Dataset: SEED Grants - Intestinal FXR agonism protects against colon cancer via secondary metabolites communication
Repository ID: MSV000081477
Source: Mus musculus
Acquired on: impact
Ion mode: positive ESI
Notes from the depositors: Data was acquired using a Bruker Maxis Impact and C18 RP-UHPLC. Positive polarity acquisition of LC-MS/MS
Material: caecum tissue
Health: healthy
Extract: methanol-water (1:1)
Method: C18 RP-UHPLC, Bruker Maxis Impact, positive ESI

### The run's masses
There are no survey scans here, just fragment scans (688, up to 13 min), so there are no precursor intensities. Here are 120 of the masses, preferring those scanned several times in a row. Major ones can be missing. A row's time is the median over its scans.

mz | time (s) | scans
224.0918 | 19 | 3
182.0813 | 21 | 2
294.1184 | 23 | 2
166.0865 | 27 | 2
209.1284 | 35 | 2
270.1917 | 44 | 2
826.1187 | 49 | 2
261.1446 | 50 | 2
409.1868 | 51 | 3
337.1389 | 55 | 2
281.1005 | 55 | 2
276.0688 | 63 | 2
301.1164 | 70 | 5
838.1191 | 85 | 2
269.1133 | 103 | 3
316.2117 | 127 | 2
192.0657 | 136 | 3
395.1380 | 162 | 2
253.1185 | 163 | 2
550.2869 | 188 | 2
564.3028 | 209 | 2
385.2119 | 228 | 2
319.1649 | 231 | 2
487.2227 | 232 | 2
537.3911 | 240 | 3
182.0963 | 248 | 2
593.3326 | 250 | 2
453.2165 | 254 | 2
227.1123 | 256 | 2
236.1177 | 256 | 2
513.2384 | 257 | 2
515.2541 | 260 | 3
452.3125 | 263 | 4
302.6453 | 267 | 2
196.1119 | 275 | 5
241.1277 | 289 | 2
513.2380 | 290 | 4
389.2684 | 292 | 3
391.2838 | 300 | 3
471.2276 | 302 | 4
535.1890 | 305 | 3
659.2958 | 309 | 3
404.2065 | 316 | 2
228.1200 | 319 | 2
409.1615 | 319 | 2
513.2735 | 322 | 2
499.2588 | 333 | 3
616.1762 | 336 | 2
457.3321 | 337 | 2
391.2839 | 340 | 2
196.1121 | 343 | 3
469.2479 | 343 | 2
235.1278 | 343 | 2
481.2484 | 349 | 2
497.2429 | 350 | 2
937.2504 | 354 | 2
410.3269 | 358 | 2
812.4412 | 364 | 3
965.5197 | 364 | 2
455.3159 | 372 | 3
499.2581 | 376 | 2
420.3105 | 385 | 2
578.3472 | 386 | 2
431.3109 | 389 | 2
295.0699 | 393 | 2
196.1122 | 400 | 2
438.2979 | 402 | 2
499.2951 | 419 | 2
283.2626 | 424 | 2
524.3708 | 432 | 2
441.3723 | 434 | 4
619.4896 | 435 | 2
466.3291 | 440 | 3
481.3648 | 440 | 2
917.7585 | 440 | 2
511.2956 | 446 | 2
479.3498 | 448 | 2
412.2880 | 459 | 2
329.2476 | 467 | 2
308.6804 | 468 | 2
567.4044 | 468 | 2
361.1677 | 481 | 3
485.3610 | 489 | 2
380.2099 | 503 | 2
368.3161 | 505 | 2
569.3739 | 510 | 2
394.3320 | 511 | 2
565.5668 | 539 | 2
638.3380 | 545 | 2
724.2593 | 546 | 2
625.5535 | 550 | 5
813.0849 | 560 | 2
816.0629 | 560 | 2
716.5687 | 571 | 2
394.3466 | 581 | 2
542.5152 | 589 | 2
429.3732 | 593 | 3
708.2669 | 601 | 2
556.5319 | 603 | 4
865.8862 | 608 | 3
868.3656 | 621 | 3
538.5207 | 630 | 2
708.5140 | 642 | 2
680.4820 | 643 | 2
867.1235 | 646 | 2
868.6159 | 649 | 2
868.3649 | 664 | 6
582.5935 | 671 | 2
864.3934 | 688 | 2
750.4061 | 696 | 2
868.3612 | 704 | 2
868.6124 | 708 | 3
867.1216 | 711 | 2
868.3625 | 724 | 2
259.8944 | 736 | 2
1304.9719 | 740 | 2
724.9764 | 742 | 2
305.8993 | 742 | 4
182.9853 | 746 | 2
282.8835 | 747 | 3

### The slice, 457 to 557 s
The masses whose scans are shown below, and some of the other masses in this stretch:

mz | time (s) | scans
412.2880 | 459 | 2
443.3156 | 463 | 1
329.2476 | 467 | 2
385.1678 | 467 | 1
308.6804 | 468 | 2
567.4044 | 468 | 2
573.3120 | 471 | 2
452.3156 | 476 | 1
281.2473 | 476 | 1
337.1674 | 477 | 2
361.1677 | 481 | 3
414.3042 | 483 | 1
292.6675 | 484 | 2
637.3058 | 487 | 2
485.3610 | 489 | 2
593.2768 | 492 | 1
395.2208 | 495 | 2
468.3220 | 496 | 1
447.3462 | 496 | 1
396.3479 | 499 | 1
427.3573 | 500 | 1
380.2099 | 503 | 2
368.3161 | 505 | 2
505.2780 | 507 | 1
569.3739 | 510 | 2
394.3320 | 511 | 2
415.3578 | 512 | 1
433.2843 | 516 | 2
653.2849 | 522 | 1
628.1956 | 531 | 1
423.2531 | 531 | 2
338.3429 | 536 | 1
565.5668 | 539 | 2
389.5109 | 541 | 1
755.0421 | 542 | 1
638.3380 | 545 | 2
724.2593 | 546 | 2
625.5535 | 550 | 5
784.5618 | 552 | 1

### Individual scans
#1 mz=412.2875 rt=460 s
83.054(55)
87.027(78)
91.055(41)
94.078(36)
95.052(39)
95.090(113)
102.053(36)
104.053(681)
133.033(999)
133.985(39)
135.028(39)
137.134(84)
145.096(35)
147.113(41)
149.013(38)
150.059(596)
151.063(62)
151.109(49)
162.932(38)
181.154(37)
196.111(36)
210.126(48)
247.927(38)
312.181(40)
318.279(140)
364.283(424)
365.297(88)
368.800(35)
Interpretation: Tentatively the lipid FA 18:2 amide of methionine (C23H41NO3S, [M+H]+).
Peak formulas, by exact mass:
- m/z 91.055 C7H7+
- m/z 104.053 C4H10NS+
- m/z 133.033 C5H9O2S+
- m/z 150.059 C5H12NO2S+
- m/z 318.279 C21H36NO+ (C2H6O2S lost)
- m/z 364.283 C22H38NO3+ (CH4S lost)

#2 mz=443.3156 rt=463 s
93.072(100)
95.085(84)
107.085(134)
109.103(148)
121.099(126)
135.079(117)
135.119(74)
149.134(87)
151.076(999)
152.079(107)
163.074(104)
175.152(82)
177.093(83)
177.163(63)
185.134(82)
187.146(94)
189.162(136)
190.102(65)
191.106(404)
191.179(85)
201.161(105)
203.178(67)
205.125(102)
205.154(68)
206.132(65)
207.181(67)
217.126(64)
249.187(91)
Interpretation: Ion formula C28H43O4+; adduct and structure open.
Peak formulas, by exact mass:
- m/z 95.085 C7H11+
- m/z 107.085 C8H11+
- m/z 151.076 C9H11O2+
- m/z 177.163 C13H21+
- m/z 191.106 C12H15O2+
- m/z 191.179 C14H23+
Candidates for C28H42O4 [M+H]+, with the chance of each:
- CC(=CCCC(C)=CCCC1(C)CCc2cc(O)c(C)c(C)c2O1)CCC=C(CO)CO 20%
- CC(=CCCC(C)=CCCC1(C)CCc2c(C)c(O)cc(C)c2O1)CCC=C(CO)CO 16%
- COc1cc(C)c2c(c1)CCC(C)(CCC=C(C)CCC=C(C)CCCC(C)C(=O)O)O2 13%
- CC(=CCCC1(C)CCc2c(C)c(O)cc(C)c2O1)CCC=C(C)CCCC(C)C(=O)O 13%
- CC(C)=CC(O)C(O)C(C)=CCCC(C)=CCCC1(C)CCc2cc(O)c(C)c(C)c2O1 5%
- other 33%

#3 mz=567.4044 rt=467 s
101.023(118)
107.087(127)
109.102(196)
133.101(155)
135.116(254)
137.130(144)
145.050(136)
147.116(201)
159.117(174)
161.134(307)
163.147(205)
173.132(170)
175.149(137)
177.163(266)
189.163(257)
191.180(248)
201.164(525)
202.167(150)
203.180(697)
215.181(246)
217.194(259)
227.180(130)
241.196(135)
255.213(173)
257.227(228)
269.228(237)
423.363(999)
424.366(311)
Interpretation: Tentative composition C36H55O5+.
Peak formulas, by exact mass:
- m/z 101.023 C4H5O3+
- m/z 109.102 C8H13+
- m/z 133.101 C10H13+
- m/z 135.116 C10H15+
- m/z 145.050 C6H9O4+
- m/z 147.116 C11H15+
- m/z 159.117 C12H15+
- m/z 173.132 C13H17+
- m/z 175.149 C13H19+
- m/z 177.163 C13H21+
- m/z 189.163 C14H21+
- m/z 191.180 C14H23+
- m/z 201.164 C15H21+
- m/z 203.180 C15H23+
- m/z 217.194 C16H25+
- m/z 227.180 C17H23+
- m/z 241.196 C18H25+
- m/z 257.227 C19H29+
- m/z 423.363 C30H47O+ (C6H8O4 lost)
Candidates for C36H56O6 [M+H-H2O]+, with the chance of each:
- CC1=C(O)C(=O)CC(OC2CC(C)(C)CC3C4=CCC5C6(C)CCC(O)C(C)(CO)C6CCC5(C)C4(C)CCC23C)O1 14%
- other 86%

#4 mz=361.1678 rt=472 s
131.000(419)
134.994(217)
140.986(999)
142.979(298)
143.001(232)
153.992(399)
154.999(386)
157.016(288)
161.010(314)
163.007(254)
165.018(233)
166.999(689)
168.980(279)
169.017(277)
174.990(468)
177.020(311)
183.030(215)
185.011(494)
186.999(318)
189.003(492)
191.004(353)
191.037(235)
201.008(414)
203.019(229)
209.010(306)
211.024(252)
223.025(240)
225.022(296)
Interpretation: Reads as metal adduct ion.

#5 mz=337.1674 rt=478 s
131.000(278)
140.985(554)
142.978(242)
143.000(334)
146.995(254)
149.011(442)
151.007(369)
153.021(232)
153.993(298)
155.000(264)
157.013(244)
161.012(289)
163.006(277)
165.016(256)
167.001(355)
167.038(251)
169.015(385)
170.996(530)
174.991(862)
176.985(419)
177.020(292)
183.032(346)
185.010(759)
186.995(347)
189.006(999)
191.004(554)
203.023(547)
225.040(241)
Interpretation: Reads as metal adduct ion. This scan alone may not settle the call.

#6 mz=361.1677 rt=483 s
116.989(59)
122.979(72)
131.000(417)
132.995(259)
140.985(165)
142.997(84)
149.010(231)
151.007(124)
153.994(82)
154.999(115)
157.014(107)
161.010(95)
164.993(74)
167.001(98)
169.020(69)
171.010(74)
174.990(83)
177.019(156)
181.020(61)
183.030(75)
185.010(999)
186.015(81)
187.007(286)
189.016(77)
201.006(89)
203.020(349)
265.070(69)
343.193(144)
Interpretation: Reads as metal adduct ion. This scan alone may not settle the call.

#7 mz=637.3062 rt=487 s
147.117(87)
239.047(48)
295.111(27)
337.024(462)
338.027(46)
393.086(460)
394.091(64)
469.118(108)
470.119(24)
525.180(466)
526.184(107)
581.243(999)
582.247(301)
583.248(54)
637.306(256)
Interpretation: Tentative composition C33H51O8P2+.
Peak formulas, by exact mass:
- m/z 147.117 C11H15+
- m/z 239.047 C11H12O4P+
- m/z 337.024 C11H15O8P2+
- m/z 393.086 C15H23O8P2+
- m/z 469.118 C21H27O8P2+ (C12H24 lost)
- m/z 525.180 C25H35O8P2+ (C8H16 lost)
- m/z 581.243 C29H43O8P2+ (C4H8 lost)
- m/z 637.306 precursor
Candidates for C33H50O8P2 [M+H]+, with the chance of each:
- CC(C)(C)c1ccc(OP2(=O)OCC3(CO2)COP(=O)(Oc2ccc(C(C)(C)C)cc2C(C)(C)C)OC3)c(C(C)(C)C)c1 47%
- other 53%

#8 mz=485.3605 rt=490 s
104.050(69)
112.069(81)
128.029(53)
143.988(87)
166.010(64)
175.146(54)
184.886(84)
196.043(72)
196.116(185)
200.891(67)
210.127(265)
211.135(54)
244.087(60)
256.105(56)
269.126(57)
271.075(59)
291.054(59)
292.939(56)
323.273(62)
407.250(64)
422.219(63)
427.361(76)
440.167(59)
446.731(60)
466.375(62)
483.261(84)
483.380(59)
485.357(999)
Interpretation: By mass alone: 104.050 C7H6N+. Formula: undetermined. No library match.

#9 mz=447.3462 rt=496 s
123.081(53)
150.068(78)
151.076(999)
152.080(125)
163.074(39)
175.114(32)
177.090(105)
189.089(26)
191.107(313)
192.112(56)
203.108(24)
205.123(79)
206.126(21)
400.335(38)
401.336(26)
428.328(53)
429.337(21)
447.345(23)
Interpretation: Ion formula C28H47O4+; adduct and structure open.
Peak formulas, by exact mass:
- m/z 123.081 C8H11O+
- m/z 151.076 C9H11O2+
- m/z 177.090 C11H13O2+
- m/z 191.107 C12H15O2+
- m/z 205.123 C13H17O2+
- m/z 447.345 precursor

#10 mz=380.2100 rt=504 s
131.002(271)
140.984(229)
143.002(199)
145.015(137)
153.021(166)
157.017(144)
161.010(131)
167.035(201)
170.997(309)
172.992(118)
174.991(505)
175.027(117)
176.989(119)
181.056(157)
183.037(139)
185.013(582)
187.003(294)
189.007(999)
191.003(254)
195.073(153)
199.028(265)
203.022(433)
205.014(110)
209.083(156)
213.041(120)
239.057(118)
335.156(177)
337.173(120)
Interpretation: Reads as metal adduct ion.

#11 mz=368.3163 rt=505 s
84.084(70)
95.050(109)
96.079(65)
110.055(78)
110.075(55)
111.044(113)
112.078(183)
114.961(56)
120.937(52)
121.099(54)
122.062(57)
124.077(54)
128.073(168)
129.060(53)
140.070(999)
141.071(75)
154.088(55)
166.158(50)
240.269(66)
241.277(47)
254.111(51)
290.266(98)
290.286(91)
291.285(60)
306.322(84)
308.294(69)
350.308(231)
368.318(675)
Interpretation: Tentative composition C22H42NO3+. This scan alone may not settle the call.
Peak formulas, by exact mass:
- m/z 111.044 C6H7O2+
- m/z 140.070 C7H10NO2+
- m/z 166.158 C11H20N+
- m/z 240.269 C16H34N+ (C6H8O3 lost)
- m/z 308.294 C20H38NO+ (C2H4O2 lost)
- m/z 368.318 precursor
Candidates for C22H41NO3 [M+H]+, with the chance of each:
- 3-O-acetylspectaline, CC(=O)CCCCCCCCCCCCC1CCC(OC(C)=O)C(C)N1 11%
- other 89%

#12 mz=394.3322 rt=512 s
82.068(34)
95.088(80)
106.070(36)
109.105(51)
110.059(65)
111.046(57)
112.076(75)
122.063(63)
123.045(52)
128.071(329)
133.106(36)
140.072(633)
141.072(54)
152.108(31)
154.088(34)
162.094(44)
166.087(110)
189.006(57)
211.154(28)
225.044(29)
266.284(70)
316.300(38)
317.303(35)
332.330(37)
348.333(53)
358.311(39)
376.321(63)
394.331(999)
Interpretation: Ion formula C24H44NO3+; adduct and structure open. This scan alone may not settle the call.
Peak formulas, by exact mass:
- m/z 112.076 C6H10NO+
- m/z 123.045 C7H7O2+
- m/z 128.071 C6H10NO2+
- m/z 140.072 C7H10NO2+
- m/z 266.284 C18H36N+ (C6H8O3 lost)
- m/z 316.300 C22H38N+ (C2H6O3 lost)
- m/z 332.330 C23H42N+ (CH2O3 lost)
- m/z 358.311 C24H40NO+ (2 H2O lost)
- m/z 376.321 C24H42NO2+ (H2O lost)
- m/z 394.331 precursor

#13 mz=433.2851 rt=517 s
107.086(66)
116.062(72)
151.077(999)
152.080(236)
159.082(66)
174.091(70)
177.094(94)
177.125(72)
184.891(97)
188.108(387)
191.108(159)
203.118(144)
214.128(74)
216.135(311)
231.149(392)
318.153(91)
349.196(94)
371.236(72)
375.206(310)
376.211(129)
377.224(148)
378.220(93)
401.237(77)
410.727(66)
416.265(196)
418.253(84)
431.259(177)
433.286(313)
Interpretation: Ion formula C28H37N2O2+; adduct and structure open. This scan alone may not settle the call.

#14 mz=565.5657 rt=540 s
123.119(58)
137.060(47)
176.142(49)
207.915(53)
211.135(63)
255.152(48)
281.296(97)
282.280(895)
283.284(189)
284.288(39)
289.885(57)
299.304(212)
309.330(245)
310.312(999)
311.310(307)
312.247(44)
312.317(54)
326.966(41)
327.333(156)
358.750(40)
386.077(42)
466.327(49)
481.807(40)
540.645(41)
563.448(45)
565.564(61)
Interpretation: Likely N-[2-(hexadecanoylamino)ethyl]octadecanamide, CCCCCCCCCCCCCCCCCC(=O)NCCNC(=O)CCCCCCCCCCCCCCC or a close isomer (C36H72N2O2, [M+H]+). This scan alone may not settle the call.
Peak formulas, by exact mass:
- m/z 137.060 C8H9O2+
- m/z 281.296 C18H37N2+
- m/z 282.280 C18H36NO+
- m/z 310.312 C20H40NO+
- m/z 565.564 precursor

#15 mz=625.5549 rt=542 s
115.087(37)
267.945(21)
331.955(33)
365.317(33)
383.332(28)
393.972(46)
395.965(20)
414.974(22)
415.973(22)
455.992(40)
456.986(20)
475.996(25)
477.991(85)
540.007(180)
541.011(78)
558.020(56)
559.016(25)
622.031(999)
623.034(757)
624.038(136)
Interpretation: Ion formula C37H73N2O5+; adduct and structure open. Much of the strong signal is not assigned to this ion.

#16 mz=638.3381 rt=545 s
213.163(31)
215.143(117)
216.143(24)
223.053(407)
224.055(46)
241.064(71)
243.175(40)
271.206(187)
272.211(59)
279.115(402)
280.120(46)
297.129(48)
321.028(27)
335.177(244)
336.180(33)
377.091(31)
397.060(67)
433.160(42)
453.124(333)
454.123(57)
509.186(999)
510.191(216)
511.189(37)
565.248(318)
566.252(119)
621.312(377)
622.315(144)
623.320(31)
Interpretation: Tentatively CC(C)(C)c1ccc(OP2OCC3(CO2)COP(=O)(Oc2ccc(C(C)(C)C)cc2C(C)(C)C)OC3)c(C(C)(C)C)c1 (C33H50O7P2, [M+NH4]+).
Peak formulas, by exact mass:
- m/z 215.143 C15H19O+
- m/z 223.053 C11H12O3P+
- m/z 271.206 C19H27O+
- m/z 279.115 C15H20O3P+
- m/z 297.129 C22H17O+
- m/z 335.177 C19H28O3P+
- m/z 397.060 C17H19O7P2+
- m/z 453.124 C21H27O7P2+ (C12H27N lost)
- m/z 509.186 C25H35O7P2+ (C8H19N lost)
- m/z 565.248 C29H43O7P2+ (C4H11N lost)
- m/z 621.312 C33H51O7P2+ (NH3 lost)
Candidates for C33H50O7P2 [M+NH4]+, with the chance of each:
- CC(C)(C)c1ccc(OP2OCC3(CO2)COP(=O)(Oc2ccc(C(C)(C)C)cc2C(C)(C)C)OC3)c(C(C)(C)C)c1 54%
- other 46%

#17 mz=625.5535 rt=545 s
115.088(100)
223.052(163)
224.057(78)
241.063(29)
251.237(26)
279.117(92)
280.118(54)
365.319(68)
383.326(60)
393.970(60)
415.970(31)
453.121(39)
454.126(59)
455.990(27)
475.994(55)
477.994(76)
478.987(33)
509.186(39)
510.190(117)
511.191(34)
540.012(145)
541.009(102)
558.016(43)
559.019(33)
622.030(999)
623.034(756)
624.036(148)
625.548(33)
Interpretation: Ion formula C37H73N2O5+; adduct and structure open. Much of the strong signal is not assigned to this ion.

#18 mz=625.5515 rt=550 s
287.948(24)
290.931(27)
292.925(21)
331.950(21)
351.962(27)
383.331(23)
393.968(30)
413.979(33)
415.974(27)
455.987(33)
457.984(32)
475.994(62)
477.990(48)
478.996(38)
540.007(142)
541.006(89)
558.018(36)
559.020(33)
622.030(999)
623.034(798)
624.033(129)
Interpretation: Ion formula C37H73N2O5+; adduct and structure open. Much of the strong signal is not assigned to this ion.

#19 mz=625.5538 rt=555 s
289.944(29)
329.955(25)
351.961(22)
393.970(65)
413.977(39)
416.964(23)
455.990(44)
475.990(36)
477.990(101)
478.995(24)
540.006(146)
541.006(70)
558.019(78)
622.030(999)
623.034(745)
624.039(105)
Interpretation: Ion formula C37H73N2O5+; adduct and structure open. Much of the strong signal is not assigned to this ion.

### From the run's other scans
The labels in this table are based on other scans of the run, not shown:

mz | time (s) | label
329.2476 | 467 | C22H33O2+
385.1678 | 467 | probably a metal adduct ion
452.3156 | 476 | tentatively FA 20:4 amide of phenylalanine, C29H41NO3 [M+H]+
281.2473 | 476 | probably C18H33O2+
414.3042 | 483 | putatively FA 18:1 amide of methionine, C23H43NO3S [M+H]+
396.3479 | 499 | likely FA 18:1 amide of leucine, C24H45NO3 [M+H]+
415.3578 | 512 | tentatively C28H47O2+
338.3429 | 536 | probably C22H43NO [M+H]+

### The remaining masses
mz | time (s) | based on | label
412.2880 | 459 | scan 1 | tentatively FA 18:2 amide of methionine, C23H41NO3S [M+H]+
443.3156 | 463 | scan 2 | C28H43O4+
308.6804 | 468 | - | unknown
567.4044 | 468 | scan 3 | tentatively C36H55O5+
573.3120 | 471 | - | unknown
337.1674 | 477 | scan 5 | probably a metal adduct ion
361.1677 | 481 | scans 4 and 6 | probably a metal adduct ion
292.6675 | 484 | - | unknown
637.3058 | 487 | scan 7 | tentatively C33H51O8P2+
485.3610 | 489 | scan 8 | unknown
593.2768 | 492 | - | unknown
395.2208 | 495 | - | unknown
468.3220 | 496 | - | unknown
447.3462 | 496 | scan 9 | C28H47O4+
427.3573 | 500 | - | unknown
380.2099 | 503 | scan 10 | probably a metal adduct ion
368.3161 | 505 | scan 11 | tentatively C22H42NO3+
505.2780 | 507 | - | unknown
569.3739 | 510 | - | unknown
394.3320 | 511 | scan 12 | probably C24H44NO3+
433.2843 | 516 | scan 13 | probably C28H37N2O2+
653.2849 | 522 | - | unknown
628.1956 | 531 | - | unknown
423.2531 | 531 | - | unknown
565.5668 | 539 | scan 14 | likely N-[2-(hexadecanoylamino)ethyl]octadecanamide or an isomer, C36H72N2O2 [M+H]+, usually a lab contaminant
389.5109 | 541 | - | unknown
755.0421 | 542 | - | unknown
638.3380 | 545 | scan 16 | tentatively CC(C)(C)c1ccc(OP2OCC3(CO2)COP(=O)(Oc2ccc(C(C)(C)C)cc2C(C)(C)C)OC3)c(C(C)(C)C)c1, C33H50O7P2 [M+NH4]+, usually a lab contaminant
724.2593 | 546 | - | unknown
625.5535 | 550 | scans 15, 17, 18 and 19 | probably C37H73N2O5+ (the spectrum may be mixed)
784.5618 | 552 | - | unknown